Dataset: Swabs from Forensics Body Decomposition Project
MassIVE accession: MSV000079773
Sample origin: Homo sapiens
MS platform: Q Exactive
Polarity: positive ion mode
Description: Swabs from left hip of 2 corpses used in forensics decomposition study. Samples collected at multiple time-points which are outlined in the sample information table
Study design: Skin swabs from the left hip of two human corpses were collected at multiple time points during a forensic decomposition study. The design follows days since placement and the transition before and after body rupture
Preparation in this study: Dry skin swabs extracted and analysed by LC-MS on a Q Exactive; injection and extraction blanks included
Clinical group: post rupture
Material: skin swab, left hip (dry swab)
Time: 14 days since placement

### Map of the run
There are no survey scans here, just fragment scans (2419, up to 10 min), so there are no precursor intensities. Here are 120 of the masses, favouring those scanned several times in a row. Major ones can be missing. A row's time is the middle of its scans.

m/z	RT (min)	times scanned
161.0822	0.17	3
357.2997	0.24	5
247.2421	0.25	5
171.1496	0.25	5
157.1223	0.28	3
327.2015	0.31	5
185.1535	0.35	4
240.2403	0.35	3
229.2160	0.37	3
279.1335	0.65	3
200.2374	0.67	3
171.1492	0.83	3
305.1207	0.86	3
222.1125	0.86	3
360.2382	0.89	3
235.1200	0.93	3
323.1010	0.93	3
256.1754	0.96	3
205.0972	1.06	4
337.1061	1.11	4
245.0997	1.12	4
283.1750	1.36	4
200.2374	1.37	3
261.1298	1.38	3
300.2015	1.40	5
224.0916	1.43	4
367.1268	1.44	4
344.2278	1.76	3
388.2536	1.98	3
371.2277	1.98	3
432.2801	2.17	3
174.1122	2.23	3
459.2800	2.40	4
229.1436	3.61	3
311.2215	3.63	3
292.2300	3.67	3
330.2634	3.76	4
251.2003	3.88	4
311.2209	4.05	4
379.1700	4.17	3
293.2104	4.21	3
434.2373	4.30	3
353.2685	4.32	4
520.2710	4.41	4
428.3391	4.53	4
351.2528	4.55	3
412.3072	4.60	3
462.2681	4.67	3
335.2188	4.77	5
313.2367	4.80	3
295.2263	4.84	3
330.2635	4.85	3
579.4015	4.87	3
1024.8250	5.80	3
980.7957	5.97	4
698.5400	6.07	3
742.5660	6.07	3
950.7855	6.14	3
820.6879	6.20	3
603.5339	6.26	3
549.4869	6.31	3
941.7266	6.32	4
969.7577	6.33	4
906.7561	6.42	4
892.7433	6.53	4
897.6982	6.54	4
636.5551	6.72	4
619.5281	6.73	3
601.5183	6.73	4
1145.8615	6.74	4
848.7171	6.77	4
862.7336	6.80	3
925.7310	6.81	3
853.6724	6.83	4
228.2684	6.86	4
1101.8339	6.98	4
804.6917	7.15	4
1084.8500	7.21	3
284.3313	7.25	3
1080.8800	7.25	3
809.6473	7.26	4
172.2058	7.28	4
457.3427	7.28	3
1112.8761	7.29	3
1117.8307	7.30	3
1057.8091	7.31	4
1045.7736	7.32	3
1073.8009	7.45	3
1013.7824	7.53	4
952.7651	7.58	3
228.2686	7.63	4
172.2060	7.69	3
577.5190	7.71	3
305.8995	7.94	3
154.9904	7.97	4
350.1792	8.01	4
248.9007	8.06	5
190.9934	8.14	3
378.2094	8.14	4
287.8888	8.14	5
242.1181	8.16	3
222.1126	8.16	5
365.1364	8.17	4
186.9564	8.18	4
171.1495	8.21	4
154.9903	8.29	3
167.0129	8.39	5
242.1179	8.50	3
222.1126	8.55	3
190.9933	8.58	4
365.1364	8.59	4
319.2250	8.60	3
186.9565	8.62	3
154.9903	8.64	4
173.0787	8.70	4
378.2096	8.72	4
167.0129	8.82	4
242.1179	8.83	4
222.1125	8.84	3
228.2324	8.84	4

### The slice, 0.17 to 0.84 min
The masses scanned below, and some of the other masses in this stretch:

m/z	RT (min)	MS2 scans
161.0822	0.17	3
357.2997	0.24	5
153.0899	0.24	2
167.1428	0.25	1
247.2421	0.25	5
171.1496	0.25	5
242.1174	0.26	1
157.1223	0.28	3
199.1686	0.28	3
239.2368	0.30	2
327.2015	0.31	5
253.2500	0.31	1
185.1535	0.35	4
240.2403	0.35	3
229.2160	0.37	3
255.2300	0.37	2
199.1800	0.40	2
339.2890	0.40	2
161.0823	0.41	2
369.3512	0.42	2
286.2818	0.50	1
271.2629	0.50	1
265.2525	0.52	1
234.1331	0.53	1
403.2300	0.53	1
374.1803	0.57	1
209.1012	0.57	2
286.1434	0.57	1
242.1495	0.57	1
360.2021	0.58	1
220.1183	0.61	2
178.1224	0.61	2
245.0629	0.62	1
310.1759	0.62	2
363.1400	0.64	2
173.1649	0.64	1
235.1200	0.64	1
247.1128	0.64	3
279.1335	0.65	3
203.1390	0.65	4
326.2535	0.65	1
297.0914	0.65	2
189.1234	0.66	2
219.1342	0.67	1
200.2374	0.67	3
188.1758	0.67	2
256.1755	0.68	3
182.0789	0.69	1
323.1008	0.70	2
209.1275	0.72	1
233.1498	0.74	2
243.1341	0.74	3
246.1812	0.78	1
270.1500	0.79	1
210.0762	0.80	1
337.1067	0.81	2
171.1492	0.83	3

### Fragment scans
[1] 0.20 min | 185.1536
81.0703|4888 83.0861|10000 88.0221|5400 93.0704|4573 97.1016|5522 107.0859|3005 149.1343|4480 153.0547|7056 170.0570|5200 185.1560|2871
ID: C11H21O2+; most likely C11H20O2 as [M+H]+. No structure assigned. Estimated probability 0.87.
Assigned peaks: m/z 185.1560 C11H21O2+ precursor | m/z 107.0859 C8H11+ | m/z 97.1016 C7H13+ (loss of C4H8O2) | m/z 93.0704 C7H9+ | m/z 83.0861 C6H11+ | m/z 81.0703 C6H9+

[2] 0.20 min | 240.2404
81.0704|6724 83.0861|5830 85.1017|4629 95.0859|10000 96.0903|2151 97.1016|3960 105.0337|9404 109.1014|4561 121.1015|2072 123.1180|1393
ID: C16H31O+; most likely C16H32O2 as [M+H-H2O]+. No structure assigned. The selected precursor is its M+1 isotope peak. Estimated probability 0.89.

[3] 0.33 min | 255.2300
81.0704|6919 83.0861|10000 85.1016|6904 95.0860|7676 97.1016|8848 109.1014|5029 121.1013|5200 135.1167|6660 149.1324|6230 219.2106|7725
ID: Composition C16H31O2+; not identified further. Estimated probability 1.00. Likely class: Fatty Acyls.
Assigned peaks: m/z 219.2106 C16H27+ (loss of 2 H2O) | m/z 135.1167 C10H15+ | m/z 109.1014 C8H13+ | m/z 97.1016 C7H13+ | m/z 95.0860 C7H11+ | m/z 85.1016 C6H13+ | m/z 83.0861 C6H11+ | m/z 81.0704 C6H9+

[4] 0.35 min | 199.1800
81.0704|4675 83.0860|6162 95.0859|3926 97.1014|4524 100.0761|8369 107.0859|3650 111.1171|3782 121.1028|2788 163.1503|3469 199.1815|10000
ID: Tentative composition C11H23N2O+. The call may need more than this one scan. Estimated probability 0.75.
Assigned peaks: m/z 199.1815 C11H23N2O+ precursor | m/z 111.1171 C8H15+ (loss of C3H8N2O) | m/z 107.0859 C8H11+ | m/z 100.0761 C5H10NO+ (loss of C6H13N) | m/z 97.1014 C7H13+ | m/z 95.0859 C7H11+ | m/z 83.0860 C6H11+ | m/z 81.0704 C6H9+
Ranked candidates for C11H22N2O [M+H]+: Cycluron, CN(C)C(=O)NC1CCCCCCC1 (16%) | other (84%)

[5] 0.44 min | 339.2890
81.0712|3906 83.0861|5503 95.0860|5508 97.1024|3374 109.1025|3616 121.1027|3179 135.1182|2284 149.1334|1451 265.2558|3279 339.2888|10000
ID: Composition C21H39O3+; not identified further. This ion alone may not settle the call.

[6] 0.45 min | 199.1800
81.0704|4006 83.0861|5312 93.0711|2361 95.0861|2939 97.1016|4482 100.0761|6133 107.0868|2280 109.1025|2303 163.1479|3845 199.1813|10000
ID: Tentative composition C11H23N2O+. The call may need more than this one scan. Estimated probability 0.75.
Assigned peaks: m/z 199.1813 C11H23N2O+ precursor | m/z 100.0761 C5H10NO+ (loss of C6H13N) | m/z 97.1016 C7H13+ | m/z 95.0861 C7H11+ | m/z 83.0861 C6H11+ | m/z 81.0704 C6H9+
Ranked candidates for C11H22N2O [M+H]+: Cycluron, CN(C)C(=O)NC1CCCCCCC1 (16%) | other (84%)

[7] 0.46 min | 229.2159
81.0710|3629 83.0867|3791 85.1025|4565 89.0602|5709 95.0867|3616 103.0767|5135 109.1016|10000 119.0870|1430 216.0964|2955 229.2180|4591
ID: A weak lead: FA 14:0, C14H28O2, [M+H]+. Estimated probability 0.62.
Assigned peaks: m/z 229.2180 C14H29O2+ precursor | m/z 109.1016 C8H13+ | m/z 83.0867 C6H11+ | m/z 81.0710 C6H9+

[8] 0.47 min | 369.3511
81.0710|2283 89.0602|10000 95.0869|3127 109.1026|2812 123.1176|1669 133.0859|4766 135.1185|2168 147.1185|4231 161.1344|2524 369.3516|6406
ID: By mass alone: 123.1176 C9H15+, 89.0602 C4H9O2+.

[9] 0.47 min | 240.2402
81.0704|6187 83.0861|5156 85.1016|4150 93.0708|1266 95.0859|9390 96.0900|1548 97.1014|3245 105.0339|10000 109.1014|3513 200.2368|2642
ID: C16H31O+; most likely C16H32O2 as [M+H-H2O]+. No structure assigned. The selected precursor is its M+1 isotope peak. Estimated probability 0.86.

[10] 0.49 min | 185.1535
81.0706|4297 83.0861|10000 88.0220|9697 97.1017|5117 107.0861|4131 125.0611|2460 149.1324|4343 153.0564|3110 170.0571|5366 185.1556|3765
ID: C11H21O2+; most likely C11H20O2 as [M+H]+. No structure assigned. Estimated probability 0.87.
Assigned peaks: m/z 185.1556 C11H21O2+ precursor | m/z 149.1324 C11H17+ (loss of 2 H2O) | m/z 107.0861 C8H11+ | m/z 97.1017 C7H13+ (loss of C4H8O2) | m/z 83.0861 C6H11+ | m/z 81.0706 C6H9+

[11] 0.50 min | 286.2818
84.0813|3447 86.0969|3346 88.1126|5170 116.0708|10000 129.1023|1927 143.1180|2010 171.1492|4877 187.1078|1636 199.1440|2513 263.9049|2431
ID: By mass alone: 86.0969 C5H12N+, 84.0813 C5H10N+.

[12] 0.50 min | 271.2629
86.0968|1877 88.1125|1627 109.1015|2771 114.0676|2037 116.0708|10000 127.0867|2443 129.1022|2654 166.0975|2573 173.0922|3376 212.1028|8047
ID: Unassigned.

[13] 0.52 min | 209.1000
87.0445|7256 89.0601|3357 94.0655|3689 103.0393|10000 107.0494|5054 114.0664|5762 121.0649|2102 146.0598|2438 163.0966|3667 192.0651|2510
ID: By mass alone: 114.0664 C4H8N3O+, 107.0494 C7H7O+.

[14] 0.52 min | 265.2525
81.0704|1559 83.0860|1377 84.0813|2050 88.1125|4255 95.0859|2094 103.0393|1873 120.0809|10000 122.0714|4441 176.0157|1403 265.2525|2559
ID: By mass alone: 95.0859 C7H11+, 83.0860 C6H11+, 81.0704 C6H9+.

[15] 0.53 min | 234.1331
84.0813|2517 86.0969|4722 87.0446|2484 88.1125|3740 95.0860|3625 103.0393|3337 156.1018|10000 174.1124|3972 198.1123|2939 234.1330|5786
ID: C10H20NO5+; most likely C10H19NO5 as [M+H]+. No structure assigned. Estimated probability 0.93.
Assigned peaks: m/z 234.1330 C10H20NO5+ precursor | m/z 198.1123 C10H16NO3+ (loss of 2 H2O) | m/z 174.1124 C8H16NO3+ (loss of C2H4O2) | m/z 156.1018 C8H14NO2+ (loss of C2H6O3) | m/z 103.0393 C4H7O3+ | m/z 95.0860 C7H11+ | m/z 88.1125 C5H14N+ | m/z 87.0446 C4H7O2+ | m/z 86.0969 C5H12N+ | m/z 84.0813 C5H10N+

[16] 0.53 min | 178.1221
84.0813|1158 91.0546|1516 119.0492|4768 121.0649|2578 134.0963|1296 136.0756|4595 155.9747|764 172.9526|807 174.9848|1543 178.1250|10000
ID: Ranked ion formulas (unconfirmed): C11H16NO+, score 0.44. Neutral losses: C3H6 to 136.0756, C3H9N to 119.0492. By mass alone: 134.0963 C9H12N+, 91.0546 C7H7+, 84.0813 C5H10N+.

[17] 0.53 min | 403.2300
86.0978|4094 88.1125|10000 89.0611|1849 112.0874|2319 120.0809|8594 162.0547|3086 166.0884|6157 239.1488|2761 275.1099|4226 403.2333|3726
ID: By mass alone: 120.0809 C8H10N+, 88.1125 C5H14N+.

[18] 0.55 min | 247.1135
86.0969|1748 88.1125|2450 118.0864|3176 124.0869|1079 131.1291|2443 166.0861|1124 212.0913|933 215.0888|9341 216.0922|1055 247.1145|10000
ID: Neutral losses: CH4O to 215.0888. By mass alone: 86.0969 C5H12N+.

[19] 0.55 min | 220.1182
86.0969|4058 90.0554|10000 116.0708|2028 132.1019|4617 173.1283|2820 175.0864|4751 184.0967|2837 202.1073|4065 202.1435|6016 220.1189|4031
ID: Likely pantothenic acid, CC(C)(CO)C(O)C(=O)NCCC(=O)O (C9H17NO5, [M+H]+). Estimated probability 0.87.
Assigned peaks: m/z 220.1189 C9H18NO5+ precursor | m/z 202.1073 C9H16NO4+ (loss of H2O) | m/z 184.0967 C9H14NO3+ (loss of 2 H2O) | m/z 132.1019 C6H14NO2+ (loss of C3H4O3) | m/z 116.0708 C5H10NO2+ | m/z 90.0554 C3H8NO2+ | m/z 86.0969 C5H12N+
Ranked candidates for C9H17NO5 [M+H]+: pantothenic acid, CC(C)(CO)C(O)C(=O)NCCC(=O)O (87%) | other (13%)

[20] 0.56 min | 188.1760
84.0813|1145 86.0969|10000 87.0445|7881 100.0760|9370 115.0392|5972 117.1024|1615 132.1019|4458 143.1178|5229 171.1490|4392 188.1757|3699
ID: C9H22N3O+; most likely C9H21N3O as [M+H]+. No structure assigned. Estimated probability 0.73.
Assigned peaks: m/z 188.1757 C9H22N3O+ precursor | m/z 171.1490 C9H19N2O+ (loss of NH3) | m/z 143.1178 C7H15N2O+ (loss of C2H7N) | m/z 117.1024 C5H13N2O+ (loss of C4H9N) | m/z 100.0760 C5H10NO+ (loss of C4H12N2) | m/z 86.0969 C5H12N+ | m/z 84.0813 C5H10N+
Ranked candidates for C9H21N3O [M+H]+: N1-Acetylspermidine, CC(=O)NCCCNCCCCN (7%) | N8-Acetylspermidine, CC(=O)NCCCCNCCCN (4%) | other (89%)

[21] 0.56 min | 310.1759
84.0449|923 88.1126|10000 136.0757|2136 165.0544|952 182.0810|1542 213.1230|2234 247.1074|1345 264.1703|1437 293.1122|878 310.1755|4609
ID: Tentative composition C15H24N3O4+. Estimated probability 0.62.
Assigned peaks: m/z 310.1755 C15H24N3O4+ precursor | m/z 264.1703 C14H22N3O2+ (loss of CH2O2) | m/z 247.1074 C13H15N2O3+ | m/z 213.1230 C10H17N2O3+ (loss of C5H7NO) | m/z 182.0810 C9H12NO3+ | m/z 165.0544 C9H9O3+ | m/z 136.0757 C8H10NO+ | m/z 88.1126 C5H14N+ | m/z 84.0449 C4H6NO+

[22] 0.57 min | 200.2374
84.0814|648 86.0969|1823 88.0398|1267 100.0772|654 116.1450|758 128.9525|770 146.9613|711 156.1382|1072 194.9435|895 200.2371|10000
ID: Reads as inorganic or metal-containing ion. A better scan would help confirm this. Estimated probability 0.78.

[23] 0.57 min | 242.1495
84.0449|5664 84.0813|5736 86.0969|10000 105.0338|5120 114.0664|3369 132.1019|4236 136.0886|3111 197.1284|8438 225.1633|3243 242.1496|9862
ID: Tentative composition C11H20N3O3+. Estimated probability 0.53.
Assigned peaks: m/z 242.1496 C11H20N3O3+ precursor | m/z 197.1284 C10H17N2O2+ (loss of CH3NO) | m/z 136.0886 C9H12O+• | m/z 132.1019 C6H14NO2+ | m/z 114.0664 C4H8N3O+ | m/z 105.0338 C7H5O+ | m/z 86.0969 C5H12N+ | m/z 84.0813 C5H10N+ | m/z 84.0449 C4H6NO+

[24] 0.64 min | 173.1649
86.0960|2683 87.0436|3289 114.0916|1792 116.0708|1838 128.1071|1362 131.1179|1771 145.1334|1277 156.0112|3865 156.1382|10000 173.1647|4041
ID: C9H21N2O+; most likely C9H20N2O as [M+H]+. No structure assigned. Estimated probability 0.96.
Assigned peaks: m/z 173.1647 C9H21N2O+ precursor | m/z 156.1382 C9H18NO+ (loss of NH3) | m/z 145.1334 C7H17N2O+ (loss of C2H4) | m/z 131.1179 C6H15N2O+ (loss of C3H6) | m/z 128.1071 C7H14NO+ (loss of C2H7N) | m/z 114.0916 C6H12NO+ (loss of C3H9N) | m/z 86.0960 C5H12N+ (loss of C4H9NO)

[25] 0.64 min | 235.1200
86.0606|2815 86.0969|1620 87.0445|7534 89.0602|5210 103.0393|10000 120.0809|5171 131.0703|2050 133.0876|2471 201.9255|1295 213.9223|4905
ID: By mass alone: 120.0809 C8H10N+, 89.0602 C4H9O2+, 87.0445 C4H7O2+, 86.0969 C5H12N+, 86.0606 C4H8NO+.

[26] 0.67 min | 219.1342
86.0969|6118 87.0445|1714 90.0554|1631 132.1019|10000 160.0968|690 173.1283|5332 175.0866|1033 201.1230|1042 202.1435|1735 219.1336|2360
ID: C9H18N2O4, [M+H]+: Serylleucine or an isomer (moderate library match). CC(C)CC(NC(=O)C(N)CO)C(=O)O.
Assigned peaks: m/z 219.1336 C9H19N2O4+ precursor | m/z 201.1230 C9H17N2O3+ (loss of H2O) | m/z 173.1283 C8H17N2O2+ (loss of CH2O2) | m/z 132.1019 C6H14NO2+ (loss of C3H5NO2) | m/z 86.0969 C5H12N+

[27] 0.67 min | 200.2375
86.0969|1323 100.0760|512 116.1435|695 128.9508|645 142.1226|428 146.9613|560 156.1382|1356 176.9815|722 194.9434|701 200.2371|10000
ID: Reads as inorganic or metal-containing ion. A better scan would help confirm this. Estimated probability 0.78.

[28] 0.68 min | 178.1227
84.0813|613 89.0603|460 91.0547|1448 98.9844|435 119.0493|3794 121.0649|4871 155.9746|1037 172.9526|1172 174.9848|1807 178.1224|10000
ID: C11H16NO+; most likely C11H15NO as [M+H]+. No structure assigned. Estimated probability 0.82.
Assigned peaks: m/z 178.1224 C11H16NO+ precursor | m/z 121.0649 C8H9O+ (loss of C3H7N) | m/z 119.0493 C8H7O+ (loss of C3H9N) | m/z 91.0547 C7H7+ (loss of C4H9NO) | m/z 84.0813 C5H10N+ (loss of C6H6O)

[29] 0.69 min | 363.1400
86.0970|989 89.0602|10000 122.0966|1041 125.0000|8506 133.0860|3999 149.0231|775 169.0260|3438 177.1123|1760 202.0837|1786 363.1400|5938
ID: Tentatively hexaethylene glycol monophosphate, O=P(O)(O)OCCOCCOCCOCCOCCOCCO (C12H27O10P, [M+H]+). Estimated probability 0.60.
Assigned peaks: m/z 363.1400 C12H28O10P+ precursor | m/z 177.1123 C8H17O4+ | m/z 169.0260 C4H10O5P+ | m/z 149.0231 C8H5O3+ | m/z 125.0000 C2H6O4P+ | m/z 89.0602 C4H9O2+
Ranked candidates for C12H27O10P [M+H]+: hexaethylene glycol monophosphate, O=P(O)(O)OCCOCCOCCOCCOCCOCCO (60%) | bis[2-[2-(2-hydroxyethoxy)ethoxy]ethyl] hydrogen phosphate, O=P(O)(OCCOCCOCCO)OCCOCCOCCO (10%) | other (30%)

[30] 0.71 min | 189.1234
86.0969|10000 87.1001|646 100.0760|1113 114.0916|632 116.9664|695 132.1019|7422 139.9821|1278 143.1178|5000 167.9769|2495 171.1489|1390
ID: C8H17N2O3+; most likely C8H16N2O3 as [M+H]+. No structure assigned. Estimated probability 0.96. Likely class: Carboxylic acids and derivatives.
Assigned peaks: m/z 143.1178 C7H15N2O+ (loss of CH2O2) | m/z 132.1019 C6H14NO2+ (loss of C2H3NO) | m/z 114.0916 C6H12NO+ (loss of C2H5NO2) | m/z 100.0760 C5H10NO+ (loss of C3H7NO2) | m/z 86.0969 C5H12N+
Ranked candidates for C8H16N2O3 [M+H]+: Gly-Leu, CC(C)CC(NC(=O)CN)C(=O)O (34%) | Gly-Ile, CCC(C)C(NC(=O)CN)C(=O)O (8%) | other (58%)

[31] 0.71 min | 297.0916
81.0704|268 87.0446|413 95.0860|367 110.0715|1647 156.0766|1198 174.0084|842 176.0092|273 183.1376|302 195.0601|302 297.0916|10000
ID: By mass alone: 95.0860 C7H11+, 87.0446 C4H7O2+, 81.0704 C6H9+.

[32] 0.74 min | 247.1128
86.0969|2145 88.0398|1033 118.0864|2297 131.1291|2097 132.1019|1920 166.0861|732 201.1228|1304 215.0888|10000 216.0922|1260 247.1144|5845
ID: By mass alone: 118.0864 C5H12NO2+, 88.0398 C3H6NO2+, 86.0969 C5H12N+.

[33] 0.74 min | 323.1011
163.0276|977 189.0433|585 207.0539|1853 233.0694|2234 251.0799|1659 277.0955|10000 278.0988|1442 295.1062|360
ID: Reads as metal adduct ion. Estimated probability 0.51.

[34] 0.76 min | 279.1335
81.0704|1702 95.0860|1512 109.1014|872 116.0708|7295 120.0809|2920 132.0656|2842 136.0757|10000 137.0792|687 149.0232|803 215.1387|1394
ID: Tentatively tyrosyl-proline, NC(Cc1ccc(O)cc1)C(=O)N1CCCC1C(=O)O or a related isomer (C14H18N2O4, [M+H]+). Estimated probability 0.69. Likely class: Carboxylic acids and derivatives. A better scan would help confirm this.
Assigned peaks: m/z 149.0232 C8H5O3+ | m/z 136.0757 C8H10NO+ | m/z 132.0656 C5H10NO3+ | m/z 120.0809 C8H10N+ | m/z 116.0708 C5H10NO2+ | m/z 109.1014 C8H13+ | m/z 95.0860 C7H11+ | m/z 81.0704 C6H9+
Ranked candidates for C14H18N2O4 [M+H]+: tyrosyl-proline, NC(Cc1ccc(O)cc1)C(=O)N1CCCC1C(=O)O (31%) | other (69%)

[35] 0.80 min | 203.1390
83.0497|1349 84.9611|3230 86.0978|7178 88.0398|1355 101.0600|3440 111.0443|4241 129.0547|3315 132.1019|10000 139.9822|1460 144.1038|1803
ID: C9H19N2O3+; most likely C9H18N2O3 as [M+H]+. No structure assigned. Estimated probability 0.90.
Assigned peaks: m/z 132.1019 C6H14NO2+ (loss of C3H5NO) | m/z 129.0547 C6H9O3+ (loss of C3H10N2) | m/z 111.0443 C6H7O2+ | m/z 101.0600 C5H9O2+ | m/z 88.0398 C3H6NO2+ | m/z 83.0497 C5H7O+
Ranked candidates for C9H18N2O3 [M+H]+: Ala-Leu, CC(C)CC(NC(=O)C(C)N)C(=O)O (36%) | H-Beta-Ala-Leu-OH, CC(C)CC(NC(=O)CCN)C(=O)O (20%) | Ala-Ile, CCC(C)C(NC(=O)C(C)N)C(=O)O (13%) | other (31%)

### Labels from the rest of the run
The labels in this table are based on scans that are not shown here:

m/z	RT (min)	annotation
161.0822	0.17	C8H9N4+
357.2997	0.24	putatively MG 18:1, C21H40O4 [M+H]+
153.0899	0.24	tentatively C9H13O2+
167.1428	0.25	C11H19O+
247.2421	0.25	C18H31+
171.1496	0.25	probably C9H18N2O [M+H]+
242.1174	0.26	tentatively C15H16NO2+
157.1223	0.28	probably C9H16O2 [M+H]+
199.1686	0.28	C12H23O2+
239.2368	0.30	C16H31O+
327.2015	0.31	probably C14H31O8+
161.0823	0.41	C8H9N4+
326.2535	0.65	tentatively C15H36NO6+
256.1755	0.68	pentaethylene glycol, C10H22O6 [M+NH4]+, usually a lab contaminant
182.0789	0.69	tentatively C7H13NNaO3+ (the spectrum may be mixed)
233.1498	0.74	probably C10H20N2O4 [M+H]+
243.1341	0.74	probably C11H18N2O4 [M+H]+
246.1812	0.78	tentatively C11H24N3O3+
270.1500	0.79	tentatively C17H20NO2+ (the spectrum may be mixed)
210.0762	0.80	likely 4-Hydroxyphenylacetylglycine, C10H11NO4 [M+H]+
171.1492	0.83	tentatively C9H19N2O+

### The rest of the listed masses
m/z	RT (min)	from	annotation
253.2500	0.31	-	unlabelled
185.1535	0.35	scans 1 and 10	probably C11H20O2 [M+H]+
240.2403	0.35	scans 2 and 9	perhaps an isotope peak of C16H31O+
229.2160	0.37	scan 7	tentatively FA 14:0, C14H28O2 [M+H]+
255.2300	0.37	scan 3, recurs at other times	C16H31O2+ (perhaps background, or a peak's tail)
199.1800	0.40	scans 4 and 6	tentatively C11H23N2O+
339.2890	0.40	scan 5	probably C21H39O3+
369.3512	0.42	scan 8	unlabelled
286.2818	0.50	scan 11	unlabelled
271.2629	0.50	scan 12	unlabelled
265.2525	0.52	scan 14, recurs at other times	unlabelled (perhaps background, or a peak's tail)
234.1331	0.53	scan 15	probably C10H19NO5 [M+H]+
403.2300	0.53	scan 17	unlabelled
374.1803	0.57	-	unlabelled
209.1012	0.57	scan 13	unlabelled
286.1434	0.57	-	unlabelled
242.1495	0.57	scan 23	tentatively C11H20N3O3+
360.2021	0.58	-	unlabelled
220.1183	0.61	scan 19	likely pantothenic acid, C9H17NO5 [M+H]+
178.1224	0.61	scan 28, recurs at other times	probably C11H15NO [M+H]+ (perhaps background, or a peak's tail)
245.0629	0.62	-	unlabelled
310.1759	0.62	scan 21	tentatively C15H24N3O4+
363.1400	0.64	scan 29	tentatively hexaethylene glycol monophosphate, C12H27O10P [M+H]+, usually a lab contaminant
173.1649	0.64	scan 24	probably C9H20N2O [M+H]+
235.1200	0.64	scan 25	unlabelled
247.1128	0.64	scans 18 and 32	unlabelled
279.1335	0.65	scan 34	tentatively tyrosyl-proline or an isomer, C14H18N2O4 [M+H]+
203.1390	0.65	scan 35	probably C9H18N2O3 [M+H]+
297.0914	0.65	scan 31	unlabelled
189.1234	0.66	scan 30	probably C8H16N2O3 [M+H]+
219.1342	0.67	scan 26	tentatively Serylleucine or an isomer, C9H18N2O4 [M+H]+
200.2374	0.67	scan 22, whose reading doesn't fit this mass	unlabelled
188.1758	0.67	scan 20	probably C9H21N3O [M+H]+
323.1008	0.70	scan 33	probably a metal adduct ion
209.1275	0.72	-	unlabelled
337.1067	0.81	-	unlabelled